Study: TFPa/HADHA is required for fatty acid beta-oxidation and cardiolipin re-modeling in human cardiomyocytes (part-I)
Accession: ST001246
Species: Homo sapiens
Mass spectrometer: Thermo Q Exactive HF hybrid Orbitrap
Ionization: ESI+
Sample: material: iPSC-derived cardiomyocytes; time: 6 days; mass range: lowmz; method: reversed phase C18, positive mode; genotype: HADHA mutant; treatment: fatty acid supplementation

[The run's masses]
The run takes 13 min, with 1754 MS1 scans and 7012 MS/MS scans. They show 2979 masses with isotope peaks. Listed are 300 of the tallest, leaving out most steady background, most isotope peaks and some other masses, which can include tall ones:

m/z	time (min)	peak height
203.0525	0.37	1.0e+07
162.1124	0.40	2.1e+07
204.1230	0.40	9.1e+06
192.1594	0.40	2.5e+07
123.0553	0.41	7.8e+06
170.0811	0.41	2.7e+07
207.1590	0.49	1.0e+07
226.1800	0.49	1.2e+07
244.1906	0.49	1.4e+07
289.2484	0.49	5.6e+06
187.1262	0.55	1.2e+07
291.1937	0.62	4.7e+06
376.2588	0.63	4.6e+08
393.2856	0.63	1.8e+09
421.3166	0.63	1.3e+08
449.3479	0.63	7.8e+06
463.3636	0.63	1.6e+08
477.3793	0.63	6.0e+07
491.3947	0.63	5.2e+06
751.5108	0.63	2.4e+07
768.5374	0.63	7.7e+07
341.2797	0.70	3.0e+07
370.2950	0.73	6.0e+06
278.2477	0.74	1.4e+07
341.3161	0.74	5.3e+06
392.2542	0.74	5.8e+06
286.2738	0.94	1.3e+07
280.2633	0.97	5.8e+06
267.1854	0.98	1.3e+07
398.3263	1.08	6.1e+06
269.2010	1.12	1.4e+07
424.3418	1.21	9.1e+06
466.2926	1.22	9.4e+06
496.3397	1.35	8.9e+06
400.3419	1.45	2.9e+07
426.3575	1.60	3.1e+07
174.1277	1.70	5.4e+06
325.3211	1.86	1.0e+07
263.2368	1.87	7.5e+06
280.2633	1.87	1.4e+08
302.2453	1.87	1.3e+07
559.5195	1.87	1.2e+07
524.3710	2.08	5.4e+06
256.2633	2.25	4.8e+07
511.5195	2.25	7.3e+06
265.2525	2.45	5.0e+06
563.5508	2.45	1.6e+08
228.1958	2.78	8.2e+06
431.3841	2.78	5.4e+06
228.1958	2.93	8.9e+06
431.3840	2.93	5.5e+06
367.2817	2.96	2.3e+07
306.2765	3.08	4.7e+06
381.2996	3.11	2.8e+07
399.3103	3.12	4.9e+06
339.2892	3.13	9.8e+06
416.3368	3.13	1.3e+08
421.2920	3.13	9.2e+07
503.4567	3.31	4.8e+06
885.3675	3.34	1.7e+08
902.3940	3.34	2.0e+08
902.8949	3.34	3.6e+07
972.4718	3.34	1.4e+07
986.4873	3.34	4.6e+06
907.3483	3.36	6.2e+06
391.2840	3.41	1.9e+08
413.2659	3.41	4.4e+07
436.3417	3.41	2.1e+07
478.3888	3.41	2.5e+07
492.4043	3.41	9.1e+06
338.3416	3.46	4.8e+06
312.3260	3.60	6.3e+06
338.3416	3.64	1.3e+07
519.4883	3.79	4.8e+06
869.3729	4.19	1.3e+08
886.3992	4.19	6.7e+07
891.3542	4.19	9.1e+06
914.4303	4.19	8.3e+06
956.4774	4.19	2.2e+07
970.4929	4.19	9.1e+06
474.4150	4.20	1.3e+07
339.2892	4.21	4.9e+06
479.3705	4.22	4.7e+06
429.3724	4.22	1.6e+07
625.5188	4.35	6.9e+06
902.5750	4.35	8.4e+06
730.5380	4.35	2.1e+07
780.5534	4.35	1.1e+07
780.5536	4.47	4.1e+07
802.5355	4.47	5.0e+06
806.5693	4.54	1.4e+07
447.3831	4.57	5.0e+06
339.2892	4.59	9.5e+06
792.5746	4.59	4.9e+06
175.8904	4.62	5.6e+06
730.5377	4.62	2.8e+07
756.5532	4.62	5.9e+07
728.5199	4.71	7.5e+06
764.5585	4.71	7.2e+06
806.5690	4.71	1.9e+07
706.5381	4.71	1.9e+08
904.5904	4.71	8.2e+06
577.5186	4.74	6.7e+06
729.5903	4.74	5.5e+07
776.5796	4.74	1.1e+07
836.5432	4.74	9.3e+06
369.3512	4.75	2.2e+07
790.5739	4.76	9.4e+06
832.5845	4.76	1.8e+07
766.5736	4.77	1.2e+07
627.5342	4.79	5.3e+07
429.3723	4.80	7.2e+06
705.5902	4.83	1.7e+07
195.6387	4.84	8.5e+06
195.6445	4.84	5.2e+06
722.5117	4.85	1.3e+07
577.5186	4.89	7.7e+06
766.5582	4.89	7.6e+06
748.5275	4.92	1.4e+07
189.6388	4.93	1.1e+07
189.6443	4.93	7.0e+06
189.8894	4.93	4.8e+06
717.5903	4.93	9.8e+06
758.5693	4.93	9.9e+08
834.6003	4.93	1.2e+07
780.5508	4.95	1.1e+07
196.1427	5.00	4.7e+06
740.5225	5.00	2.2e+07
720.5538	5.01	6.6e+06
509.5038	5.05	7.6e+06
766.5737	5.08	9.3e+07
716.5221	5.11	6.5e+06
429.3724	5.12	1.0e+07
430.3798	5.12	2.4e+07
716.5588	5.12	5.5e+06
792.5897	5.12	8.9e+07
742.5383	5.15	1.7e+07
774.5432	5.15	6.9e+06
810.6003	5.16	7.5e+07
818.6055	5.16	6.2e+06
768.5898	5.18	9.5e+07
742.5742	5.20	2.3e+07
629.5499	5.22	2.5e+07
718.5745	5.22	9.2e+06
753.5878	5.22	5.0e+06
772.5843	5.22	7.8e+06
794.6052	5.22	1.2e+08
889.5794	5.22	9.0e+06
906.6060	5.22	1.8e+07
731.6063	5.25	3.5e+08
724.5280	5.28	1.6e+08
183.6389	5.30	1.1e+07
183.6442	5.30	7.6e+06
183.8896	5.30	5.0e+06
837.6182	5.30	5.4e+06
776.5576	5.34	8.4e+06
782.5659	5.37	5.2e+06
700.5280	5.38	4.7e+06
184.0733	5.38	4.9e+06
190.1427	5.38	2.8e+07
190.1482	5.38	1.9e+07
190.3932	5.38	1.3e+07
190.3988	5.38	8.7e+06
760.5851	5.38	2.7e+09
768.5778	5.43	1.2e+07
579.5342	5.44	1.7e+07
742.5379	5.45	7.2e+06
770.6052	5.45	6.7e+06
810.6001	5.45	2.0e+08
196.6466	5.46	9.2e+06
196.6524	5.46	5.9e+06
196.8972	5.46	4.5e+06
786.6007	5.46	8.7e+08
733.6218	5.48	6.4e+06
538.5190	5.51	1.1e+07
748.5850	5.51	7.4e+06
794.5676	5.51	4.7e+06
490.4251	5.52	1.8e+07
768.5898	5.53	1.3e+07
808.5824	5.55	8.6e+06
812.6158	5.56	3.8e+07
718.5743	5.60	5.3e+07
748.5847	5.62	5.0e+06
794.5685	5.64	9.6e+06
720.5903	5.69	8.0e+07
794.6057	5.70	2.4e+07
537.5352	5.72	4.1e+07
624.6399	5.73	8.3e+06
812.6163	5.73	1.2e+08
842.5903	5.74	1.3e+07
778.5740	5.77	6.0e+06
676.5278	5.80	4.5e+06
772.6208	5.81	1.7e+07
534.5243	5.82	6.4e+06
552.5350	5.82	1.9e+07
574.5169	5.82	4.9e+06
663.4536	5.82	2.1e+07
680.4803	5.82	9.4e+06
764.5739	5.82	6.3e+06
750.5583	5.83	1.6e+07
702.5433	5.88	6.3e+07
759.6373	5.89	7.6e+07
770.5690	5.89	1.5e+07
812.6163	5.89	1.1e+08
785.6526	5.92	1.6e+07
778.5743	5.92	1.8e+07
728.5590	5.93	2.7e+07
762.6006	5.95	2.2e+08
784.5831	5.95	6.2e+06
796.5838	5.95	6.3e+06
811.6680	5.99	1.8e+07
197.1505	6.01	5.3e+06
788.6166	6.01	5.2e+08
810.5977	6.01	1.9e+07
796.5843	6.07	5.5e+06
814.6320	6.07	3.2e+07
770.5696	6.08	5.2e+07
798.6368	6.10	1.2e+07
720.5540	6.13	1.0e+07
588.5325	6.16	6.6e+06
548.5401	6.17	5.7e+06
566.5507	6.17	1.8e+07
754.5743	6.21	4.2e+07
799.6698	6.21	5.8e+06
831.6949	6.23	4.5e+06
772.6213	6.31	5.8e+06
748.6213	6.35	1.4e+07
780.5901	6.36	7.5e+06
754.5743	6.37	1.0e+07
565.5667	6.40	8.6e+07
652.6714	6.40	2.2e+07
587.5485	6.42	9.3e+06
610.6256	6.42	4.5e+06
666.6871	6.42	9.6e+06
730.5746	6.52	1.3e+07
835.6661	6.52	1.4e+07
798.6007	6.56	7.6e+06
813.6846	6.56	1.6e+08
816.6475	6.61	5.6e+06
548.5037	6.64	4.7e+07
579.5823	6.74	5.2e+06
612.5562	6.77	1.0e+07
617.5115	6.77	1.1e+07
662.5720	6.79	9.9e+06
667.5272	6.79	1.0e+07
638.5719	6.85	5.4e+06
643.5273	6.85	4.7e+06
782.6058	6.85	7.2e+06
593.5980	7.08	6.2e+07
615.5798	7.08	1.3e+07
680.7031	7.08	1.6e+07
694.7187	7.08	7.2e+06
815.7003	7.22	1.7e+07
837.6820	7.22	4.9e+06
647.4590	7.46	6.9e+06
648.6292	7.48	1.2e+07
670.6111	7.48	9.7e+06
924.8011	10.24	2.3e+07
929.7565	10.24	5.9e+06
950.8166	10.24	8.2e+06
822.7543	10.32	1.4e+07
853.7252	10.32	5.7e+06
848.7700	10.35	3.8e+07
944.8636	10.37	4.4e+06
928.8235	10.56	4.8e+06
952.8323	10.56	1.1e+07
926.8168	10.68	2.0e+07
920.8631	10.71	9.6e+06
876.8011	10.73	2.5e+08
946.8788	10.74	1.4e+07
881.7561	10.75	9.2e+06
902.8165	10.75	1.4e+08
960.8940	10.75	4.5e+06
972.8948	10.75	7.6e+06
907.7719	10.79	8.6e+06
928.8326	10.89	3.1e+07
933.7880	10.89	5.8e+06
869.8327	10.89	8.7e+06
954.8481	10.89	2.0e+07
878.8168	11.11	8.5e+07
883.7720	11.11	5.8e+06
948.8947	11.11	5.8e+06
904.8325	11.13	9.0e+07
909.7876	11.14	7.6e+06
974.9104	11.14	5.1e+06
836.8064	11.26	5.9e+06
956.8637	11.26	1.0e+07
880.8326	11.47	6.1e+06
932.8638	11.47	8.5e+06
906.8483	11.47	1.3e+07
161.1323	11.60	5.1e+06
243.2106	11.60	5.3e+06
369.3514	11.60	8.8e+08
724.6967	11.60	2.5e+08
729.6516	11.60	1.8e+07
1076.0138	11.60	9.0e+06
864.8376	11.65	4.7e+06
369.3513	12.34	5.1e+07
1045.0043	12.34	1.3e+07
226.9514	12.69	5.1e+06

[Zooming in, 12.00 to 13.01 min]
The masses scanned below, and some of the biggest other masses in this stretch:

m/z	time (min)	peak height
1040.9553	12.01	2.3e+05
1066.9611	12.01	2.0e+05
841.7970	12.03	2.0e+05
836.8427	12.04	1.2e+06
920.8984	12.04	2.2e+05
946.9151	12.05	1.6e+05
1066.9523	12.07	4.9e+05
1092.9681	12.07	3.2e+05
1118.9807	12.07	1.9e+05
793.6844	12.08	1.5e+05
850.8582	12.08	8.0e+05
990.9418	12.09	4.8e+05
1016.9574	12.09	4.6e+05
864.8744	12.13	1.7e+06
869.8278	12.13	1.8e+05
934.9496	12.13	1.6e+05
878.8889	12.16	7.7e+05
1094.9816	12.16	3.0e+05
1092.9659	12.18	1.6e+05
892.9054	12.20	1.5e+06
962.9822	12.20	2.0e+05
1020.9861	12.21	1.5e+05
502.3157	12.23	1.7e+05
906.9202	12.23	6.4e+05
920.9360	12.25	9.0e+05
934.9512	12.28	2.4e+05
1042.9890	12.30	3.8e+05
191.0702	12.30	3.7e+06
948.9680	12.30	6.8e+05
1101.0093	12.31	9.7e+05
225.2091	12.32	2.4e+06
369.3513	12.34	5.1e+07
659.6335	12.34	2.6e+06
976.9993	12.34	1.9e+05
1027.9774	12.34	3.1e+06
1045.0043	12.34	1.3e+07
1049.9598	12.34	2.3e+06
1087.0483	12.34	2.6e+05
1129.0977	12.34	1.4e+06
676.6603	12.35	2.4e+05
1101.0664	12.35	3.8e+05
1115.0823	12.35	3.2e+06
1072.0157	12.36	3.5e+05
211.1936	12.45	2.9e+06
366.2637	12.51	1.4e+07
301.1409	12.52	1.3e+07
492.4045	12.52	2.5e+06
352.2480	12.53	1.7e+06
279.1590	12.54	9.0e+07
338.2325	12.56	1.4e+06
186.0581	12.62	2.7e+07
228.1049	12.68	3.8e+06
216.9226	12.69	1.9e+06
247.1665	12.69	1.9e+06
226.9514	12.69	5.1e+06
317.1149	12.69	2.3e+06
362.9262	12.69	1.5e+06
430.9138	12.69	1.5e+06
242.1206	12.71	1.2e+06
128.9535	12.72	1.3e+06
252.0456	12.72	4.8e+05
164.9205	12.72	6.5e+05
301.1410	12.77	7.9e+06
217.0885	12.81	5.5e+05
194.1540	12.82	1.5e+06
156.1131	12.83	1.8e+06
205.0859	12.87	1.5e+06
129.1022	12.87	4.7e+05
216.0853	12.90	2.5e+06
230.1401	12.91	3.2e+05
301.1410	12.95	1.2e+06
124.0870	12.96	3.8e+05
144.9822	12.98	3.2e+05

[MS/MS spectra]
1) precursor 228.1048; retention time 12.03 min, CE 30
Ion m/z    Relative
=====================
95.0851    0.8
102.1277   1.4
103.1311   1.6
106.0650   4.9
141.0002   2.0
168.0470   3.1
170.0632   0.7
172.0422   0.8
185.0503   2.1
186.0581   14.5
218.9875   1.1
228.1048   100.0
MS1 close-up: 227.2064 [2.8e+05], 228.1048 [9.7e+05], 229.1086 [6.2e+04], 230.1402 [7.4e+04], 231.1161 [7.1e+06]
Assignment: Losses from the precursor: C3H6 to 186.0581. By mass alone: 106.0650 C7H8N+, 102.1277 C6H16N+, 95.0851 C7H11+. Tentative formulas, best first: C11H18NO2S+, score 0.45.

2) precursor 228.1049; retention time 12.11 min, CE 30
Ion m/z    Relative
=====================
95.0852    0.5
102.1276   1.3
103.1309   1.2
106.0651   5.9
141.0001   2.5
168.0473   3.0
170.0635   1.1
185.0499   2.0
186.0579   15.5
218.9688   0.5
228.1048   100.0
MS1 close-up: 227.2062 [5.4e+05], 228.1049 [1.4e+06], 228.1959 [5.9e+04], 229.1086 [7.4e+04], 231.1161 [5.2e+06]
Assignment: Losses from the precursor: C3H6 to 186.0579. Tentative formulas, best first: C11H18NO2S+, score 0.83. If right, neutral C11H17NO2S, [M+H]+. If C11H18NO2S+: fragment formulas: 186.0579 C8H12NO2S+, 170.0635 C8H12NOS+, 168.0473 C8H10NOS+, 141.0001 C6H5O2S+, 106.0651 C7H8N+.

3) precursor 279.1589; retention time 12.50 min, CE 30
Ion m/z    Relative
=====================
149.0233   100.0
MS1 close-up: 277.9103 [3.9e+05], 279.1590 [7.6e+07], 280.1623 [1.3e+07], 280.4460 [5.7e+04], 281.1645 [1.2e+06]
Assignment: Tentatively Dibutyl phthalate, CCCCOC(=O)c1ccccc1C(=O)OCCCC or a related isomer (C16H22O4, [M+H]+). Likely class: Benzene and substituted derivatives.
Peak formulas, by exact mass: m/z 149.0233 C8H5O3+
Structure candidates for C16H22O4 [M+H]+, most likely first: 0.44 Dibutyl phthalate, CCCCOC(=O)c1ccccc1C(=O)OCCCC; 0.06 Diisobutyl phthalate, CC(C)COC(=O)c1ccccc1C(=O)OCC(C)C; 0.05 Octyl hydrogen phthalate, CCCCCCCCOC(=O)c1ccccc1C(=O)O; 0.45 something else

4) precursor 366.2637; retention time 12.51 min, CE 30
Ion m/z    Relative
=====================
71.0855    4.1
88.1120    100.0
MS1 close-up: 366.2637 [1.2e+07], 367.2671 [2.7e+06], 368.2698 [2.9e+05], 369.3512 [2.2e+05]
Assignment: Tentative composition C21H36NO4+.
Peak formulas, by exact mass: m/z 71.0855 C5H11+; m/z 88.1120 C5H14N+

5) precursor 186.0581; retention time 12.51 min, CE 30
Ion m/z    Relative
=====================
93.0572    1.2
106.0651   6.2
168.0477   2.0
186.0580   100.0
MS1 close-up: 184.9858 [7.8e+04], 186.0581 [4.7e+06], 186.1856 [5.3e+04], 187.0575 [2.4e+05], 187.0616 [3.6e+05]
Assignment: Tentative composition C8H12NO2S+. The call may need more than this one scan.
Peak formulas, by exact mass: m/z 93.0572 C6H7N+•; m/z 106.0651 C7H8N+ loss of CH4O2S; m/z 168.0477 C8H10NOS+ loss of H2O; m/z 186.0580 C8H12NO2S+ precursor

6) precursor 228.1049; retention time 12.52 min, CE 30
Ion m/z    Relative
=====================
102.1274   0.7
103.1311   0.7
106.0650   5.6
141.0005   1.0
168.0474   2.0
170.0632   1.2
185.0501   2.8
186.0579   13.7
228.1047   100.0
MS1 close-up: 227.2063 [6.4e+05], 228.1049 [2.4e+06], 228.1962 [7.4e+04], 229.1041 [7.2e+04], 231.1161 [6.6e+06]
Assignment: Losses from the precursor: C3H6 to 186.0579. Tentative formulas, best first: C11H18NO2S+, score 0.88. If right, neutral C11H17NO2S, [M+H]+. If C11H18NO2S+: assigned ions: 186.0579 C8H12NO2S+, 170.0632 C8H12NOS+, 168.0474 C8H10NOS+, 141.0005 C6H5O2S+, 106.0650 C7H8N+.

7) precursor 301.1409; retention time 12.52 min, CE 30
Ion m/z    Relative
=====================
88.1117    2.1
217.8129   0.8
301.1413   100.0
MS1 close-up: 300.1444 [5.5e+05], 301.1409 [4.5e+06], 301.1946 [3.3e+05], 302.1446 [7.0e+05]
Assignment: Ion formula C16H22NaO4+; adduct and structure open. Another ion of the same compound would help confirm this.

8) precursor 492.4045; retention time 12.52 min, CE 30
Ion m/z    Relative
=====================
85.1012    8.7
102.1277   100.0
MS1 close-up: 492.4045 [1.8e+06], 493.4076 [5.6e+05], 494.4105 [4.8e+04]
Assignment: Tentative composition C30H54NO4+.
Peak formulas, by exact mass: m/z 85.1012 C6H13+; m/z 102.1277 C6H16N+

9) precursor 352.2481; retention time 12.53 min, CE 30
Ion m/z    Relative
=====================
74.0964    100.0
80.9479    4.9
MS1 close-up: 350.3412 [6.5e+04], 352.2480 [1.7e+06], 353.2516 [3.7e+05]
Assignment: Tentative composition C20H34NO4+.
Peak formulas, by exact mass: m/z 74.0964 C4H12N+

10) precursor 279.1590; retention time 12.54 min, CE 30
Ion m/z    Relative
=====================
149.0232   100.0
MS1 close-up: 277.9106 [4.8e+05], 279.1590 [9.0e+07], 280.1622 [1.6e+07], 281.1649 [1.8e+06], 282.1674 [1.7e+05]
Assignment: Tentatively Dibutyl phthalate, CCCCOC(=O)c1ccccc1C(=O)OCCCC or a related isomer (C16H22O4, [M+H]+). Likely class: Benzene and substituted derivatives.
Peak formulas, by exact mass: m/z 149.0232 C8H5O3+
Structure candidates for C16H22O4 [M+H]+, most likely first: 0.44 Dibutyl phthalate, CCCCOC(=O)c1ccccc1C(=O)OCCCC; 0.05 Diisobutyl phthalate, CC(C)COC(=O)c1ccccc1C(=O)OCC(C)C; 0.05 Octyl hydrogen phthalate, CCCCCCCCOC(=O)c1ccccc1C(=O)O; 0.46 something else

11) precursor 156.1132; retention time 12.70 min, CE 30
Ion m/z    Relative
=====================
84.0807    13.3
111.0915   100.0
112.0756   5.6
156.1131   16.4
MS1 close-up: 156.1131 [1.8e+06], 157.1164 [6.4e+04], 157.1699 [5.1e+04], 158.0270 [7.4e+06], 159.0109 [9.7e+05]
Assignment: Likely formula C7H13N3O ([M+H]+, ion C7H14N3O+). Likely class: Carboxylic acids and derivatives.
Peak formulas, by exact mass: m/z 84.0807 C5H10N+ loss of C2H4N2O; m/z 111.0915 C6H11N2+ loss of CH3NO; m/z 112.0756 C6H10NO+ loss of CH4N2; m/z 156.1131 C7H14N3O+ precursor

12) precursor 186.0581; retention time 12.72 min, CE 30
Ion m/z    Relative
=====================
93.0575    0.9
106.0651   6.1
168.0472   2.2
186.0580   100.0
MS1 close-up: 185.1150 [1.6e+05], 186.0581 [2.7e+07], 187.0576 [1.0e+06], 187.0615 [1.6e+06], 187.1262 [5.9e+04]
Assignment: Tentative composition C8H12NO2S+. The call may need more than this one scan.
Peak formulas, by exact mass: m/z 93.0575 C6H7N+•; m/z 106.0651 C7H8N+ loss of CH4O2S; m/z 168.0472 C8H10NOS+ loss of H2O; m/z 186.0580 C8H12NO2S+ precursor

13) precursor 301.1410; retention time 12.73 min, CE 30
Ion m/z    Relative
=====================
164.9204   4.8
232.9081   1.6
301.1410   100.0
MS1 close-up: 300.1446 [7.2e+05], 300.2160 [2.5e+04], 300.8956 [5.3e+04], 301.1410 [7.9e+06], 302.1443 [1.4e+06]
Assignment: Ion formula C16H22NaO4+; adduct and structure open. Another ion of the same compound would help confirm this.

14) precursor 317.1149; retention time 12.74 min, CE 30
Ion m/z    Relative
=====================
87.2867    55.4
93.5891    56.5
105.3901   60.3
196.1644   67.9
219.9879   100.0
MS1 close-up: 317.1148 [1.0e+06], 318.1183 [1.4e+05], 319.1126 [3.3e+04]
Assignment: Ion formula C16H22KO4+; adduct and structure open. Another ion of the same compound would help confirm this. Much of the strong signal is not assigned to this ion.

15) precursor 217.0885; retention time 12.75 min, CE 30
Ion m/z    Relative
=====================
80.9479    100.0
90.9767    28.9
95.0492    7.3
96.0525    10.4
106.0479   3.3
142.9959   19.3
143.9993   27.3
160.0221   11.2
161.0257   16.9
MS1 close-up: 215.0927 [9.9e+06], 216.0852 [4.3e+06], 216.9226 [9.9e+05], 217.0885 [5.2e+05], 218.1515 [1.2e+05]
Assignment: By mass alone: 95.0492 C6H7O+. The spectrum may be mixed.

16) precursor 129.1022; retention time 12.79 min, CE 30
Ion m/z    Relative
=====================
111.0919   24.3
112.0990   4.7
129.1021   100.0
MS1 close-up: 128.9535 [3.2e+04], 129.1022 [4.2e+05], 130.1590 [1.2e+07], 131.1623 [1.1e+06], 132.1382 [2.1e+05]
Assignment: Likely formula C6H12N2O ([M+H]+, ion C6H13N2O+).
Peak formulas, by exact mass: m/z 111.0919 C6H11N2+ loss of H2O; m/z 129.1021 C6H13N2O+ precursor

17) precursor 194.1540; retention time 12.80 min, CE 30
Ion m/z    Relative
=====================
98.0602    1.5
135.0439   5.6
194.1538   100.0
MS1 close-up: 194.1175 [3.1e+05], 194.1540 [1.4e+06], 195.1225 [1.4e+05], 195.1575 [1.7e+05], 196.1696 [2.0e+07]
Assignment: Ion formula C12H20NO+; adduct and structure open. This scan alone may not settle the call.

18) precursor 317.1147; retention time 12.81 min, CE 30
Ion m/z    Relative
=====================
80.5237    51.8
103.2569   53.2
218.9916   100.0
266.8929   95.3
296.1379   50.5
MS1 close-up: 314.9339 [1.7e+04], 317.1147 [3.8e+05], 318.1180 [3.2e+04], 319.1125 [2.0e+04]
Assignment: Ion formula C16H22KO4+; adduct and structure open. Another ion of the same compound would help confirm this. Much of the strong signal is not assigned to this ion.

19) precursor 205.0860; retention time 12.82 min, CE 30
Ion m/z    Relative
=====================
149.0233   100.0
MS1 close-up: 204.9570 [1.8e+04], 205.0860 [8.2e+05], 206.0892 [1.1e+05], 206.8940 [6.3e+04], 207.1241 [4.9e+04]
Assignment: Ion formula C12H13O3+; adduct and structure open.
Peak formulas, by exact mass: m/z 149.0233 C8H5O3+ loss of C4H8

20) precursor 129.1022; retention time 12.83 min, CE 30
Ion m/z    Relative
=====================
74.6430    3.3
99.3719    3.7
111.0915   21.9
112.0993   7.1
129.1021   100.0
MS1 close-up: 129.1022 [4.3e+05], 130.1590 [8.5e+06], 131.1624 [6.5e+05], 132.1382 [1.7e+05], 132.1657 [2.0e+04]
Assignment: Likely formula C6H12N2O ([M+H]+, ion C6H13N2O+).
Peak formulas, by exact mass: m/z 111.0915 C6H11N2+ loss of H2O; m/z 129.1021 C6H13N2O+ precursor

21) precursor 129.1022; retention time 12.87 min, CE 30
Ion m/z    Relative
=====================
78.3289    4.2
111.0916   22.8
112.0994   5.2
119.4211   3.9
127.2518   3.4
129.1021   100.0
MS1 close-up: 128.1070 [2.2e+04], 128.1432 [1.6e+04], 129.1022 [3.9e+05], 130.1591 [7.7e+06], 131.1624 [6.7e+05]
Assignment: Likely formula C6H12N2O ([M+H]+, ion C6H13N2O+).
Peak formulas, by exact mass: m/z 111.0916 C6H11N2+ loss of H2O; m/z 129.1021 C6H13N2O+ precursor

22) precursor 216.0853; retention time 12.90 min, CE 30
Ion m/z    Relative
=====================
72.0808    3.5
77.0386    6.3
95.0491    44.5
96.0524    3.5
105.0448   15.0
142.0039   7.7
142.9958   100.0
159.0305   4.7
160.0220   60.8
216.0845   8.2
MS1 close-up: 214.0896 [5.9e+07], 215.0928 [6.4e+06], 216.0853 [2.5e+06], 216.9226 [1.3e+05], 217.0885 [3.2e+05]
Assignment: Losses from the precursor: C4H8 to 160.0220. By mass alone: 105.0448 C6H5N2+, 95.0491 C6H7O+, 77.0386 C6H5+.

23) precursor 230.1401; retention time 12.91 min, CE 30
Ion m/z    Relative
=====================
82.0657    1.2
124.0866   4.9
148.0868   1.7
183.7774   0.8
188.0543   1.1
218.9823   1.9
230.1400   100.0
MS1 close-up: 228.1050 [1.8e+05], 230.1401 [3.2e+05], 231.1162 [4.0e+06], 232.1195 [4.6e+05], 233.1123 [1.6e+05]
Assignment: Ion formula C12H16N5+; adduct and structure open. Likely class: Diazines. This scan alone may not settle the call.
Peak formulas, by exact mass: m/z 82.0657 C5H8N+; m/z 124.0866 C6H10N3+; m/z 148.0868 C8H10N3+ loss of C4H6N2; m/z 230.1400 C12H16N5+ precursor

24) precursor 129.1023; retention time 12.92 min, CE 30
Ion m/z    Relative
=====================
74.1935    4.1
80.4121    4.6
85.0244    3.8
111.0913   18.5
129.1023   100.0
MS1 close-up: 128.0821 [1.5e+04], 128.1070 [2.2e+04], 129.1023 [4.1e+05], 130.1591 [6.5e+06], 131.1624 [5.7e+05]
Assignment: Likely formula C6H12N2O ([M+H]+, ion C6H13N2O+). This scan alone may not settle the call.
Peak formulas, by exact mass: m/z 111.0913 C6H11N2+ loss of H2O; m/z 129.1023 C6H13N2O+ precursor
Structure candidates for C6H12N2O [M+H]+, most likely first: 0.08 N-(3,4,5,6-tetrahydro-2H-azepin-7-yl)hydroxylamine, ONC1=NCCCCC1; 0.05 1-oxido-4-aza-1-azoniabicyclo[2.2.2]octane, [O-][N+]12CCN(CC1)CC2; 0.87 something else

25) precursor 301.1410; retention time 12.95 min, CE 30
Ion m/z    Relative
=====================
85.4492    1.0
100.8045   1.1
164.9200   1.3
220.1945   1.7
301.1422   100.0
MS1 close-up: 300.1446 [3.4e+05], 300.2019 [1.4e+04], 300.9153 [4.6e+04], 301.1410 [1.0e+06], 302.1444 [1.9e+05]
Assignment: Ion formula C16H22NaO4+; adduct and structure open. Another ion of the same compound would help confirm this.

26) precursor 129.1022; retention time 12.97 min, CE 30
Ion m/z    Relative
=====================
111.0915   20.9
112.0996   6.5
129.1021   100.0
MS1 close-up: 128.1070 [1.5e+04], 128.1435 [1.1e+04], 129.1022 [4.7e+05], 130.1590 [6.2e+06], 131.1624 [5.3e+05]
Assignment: Likely formula C6H12N2O ([M+H]+, ion C6H13N2O+).
Peak formulas, by exact mass: m/z 111.0915 C6H11N2+ loss of H2O; m/z 129.1021 C6H13N2O+ precursor

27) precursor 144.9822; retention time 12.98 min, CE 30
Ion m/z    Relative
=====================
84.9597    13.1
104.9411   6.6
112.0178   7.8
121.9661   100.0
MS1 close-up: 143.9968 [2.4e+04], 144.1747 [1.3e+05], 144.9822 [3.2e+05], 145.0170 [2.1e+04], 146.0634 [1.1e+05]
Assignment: Reads as inorganic or metal-containing ion.

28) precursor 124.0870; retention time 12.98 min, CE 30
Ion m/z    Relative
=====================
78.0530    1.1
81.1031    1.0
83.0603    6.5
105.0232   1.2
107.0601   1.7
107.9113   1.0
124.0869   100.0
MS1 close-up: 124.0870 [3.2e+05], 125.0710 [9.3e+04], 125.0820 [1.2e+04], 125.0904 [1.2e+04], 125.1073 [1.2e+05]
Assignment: Ion formula C6H10N3+; adduct and structure open.
Peak formulas, by exact mass: m/z 83.0603 C4H7N2+ loss of C2H3N; m/z 107.0601 C6H7N2+ loss of NH3; m/z 124.0869 C6H10N3+ precursor

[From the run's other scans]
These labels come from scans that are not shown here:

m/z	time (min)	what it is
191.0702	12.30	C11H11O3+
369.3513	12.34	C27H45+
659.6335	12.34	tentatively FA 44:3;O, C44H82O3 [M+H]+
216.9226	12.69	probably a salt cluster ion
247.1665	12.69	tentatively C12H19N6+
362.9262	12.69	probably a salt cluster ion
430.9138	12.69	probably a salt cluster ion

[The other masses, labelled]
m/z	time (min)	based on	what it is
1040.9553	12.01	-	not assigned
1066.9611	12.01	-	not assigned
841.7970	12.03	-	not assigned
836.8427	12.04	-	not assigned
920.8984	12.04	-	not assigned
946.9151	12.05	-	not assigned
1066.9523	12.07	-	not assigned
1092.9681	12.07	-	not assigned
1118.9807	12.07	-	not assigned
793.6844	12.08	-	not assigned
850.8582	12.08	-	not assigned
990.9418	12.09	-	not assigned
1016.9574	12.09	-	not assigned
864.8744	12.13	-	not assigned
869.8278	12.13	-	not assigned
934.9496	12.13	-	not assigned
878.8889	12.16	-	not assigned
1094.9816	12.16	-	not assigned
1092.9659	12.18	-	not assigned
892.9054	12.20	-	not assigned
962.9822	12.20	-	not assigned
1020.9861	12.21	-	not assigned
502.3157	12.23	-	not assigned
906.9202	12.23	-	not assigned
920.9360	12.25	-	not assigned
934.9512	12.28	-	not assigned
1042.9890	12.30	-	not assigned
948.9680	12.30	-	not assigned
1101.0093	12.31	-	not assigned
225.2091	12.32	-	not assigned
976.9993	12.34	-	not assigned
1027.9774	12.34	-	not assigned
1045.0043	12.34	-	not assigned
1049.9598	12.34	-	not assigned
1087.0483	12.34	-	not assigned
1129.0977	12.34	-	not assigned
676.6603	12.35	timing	probably [M+NH4]+ of the molecule that gives 659.6335 (tentatively FA 44:3;O)
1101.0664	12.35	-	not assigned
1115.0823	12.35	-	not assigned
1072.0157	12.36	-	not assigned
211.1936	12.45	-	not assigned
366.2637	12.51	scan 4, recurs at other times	tentatively C21H36NO4+ (perhaps background, or a peak's tail)
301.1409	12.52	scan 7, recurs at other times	probably C16H22NaO4+ (perhaps background, or a peak's tail)
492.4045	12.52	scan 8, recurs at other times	tentatively C30H54NO4+ (perhaps background, or a peak's tail)
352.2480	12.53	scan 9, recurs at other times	tentatively C20H34NO4+ (perhaps background, or a peak's tail)
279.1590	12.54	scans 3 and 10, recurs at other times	tentatively Dibutyl phthalate or an isomer, C16H22O4 [M+H]+, usually a lab contaminant (perhaps background, or a peak's tail)
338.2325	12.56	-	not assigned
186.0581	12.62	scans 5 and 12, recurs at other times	tentatively C8H12NO2S+ (perhaps background, or a peak's tail)
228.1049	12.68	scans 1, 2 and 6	not assigned
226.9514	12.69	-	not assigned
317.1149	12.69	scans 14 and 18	probably C16H22KO4+ (the spectrum may be mixed)
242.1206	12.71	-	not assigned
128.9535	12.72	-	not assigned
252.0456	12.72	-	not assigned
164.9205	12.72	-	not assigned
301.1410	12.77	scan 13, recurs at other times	probably C16H22NaO4+ (perhaps background, or a peak's tail)
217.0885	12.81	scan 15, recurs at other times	not assigned (perhaps background, or a peak's tail)
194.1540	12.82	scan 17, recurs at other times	probably C12H20NO+ (perhaps background, or a peak's tail)
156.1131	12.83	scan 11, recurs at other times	probably C7H13N3O [M+H]+ (perhaps background, or a peak's tail)
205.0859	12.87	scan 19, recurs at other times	C12H13O3+ (perhaps background, or a peak's tail)
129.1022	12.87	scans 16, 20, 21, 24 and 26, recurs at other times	probably C6H12N2O [M+H]+ (perhaps background, or a peak's tail)
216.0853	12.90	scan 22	not assigned
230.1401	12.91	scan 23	probably C12H16N5+
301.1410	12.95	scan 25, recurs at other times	probably C16H22NaO4+ (perhaps background, or a peak's tail)
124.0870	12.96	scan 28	C6H10N3+
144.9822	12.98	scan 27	probably an inorganic or metal-containing ion

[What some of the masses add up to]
- At 12.34 min, 2 masses probably come from one molecule, tentatively FA 44:3;O (C44H82O3): 659.6335 [M+H]+ and 676.6603 [M+NH4]+.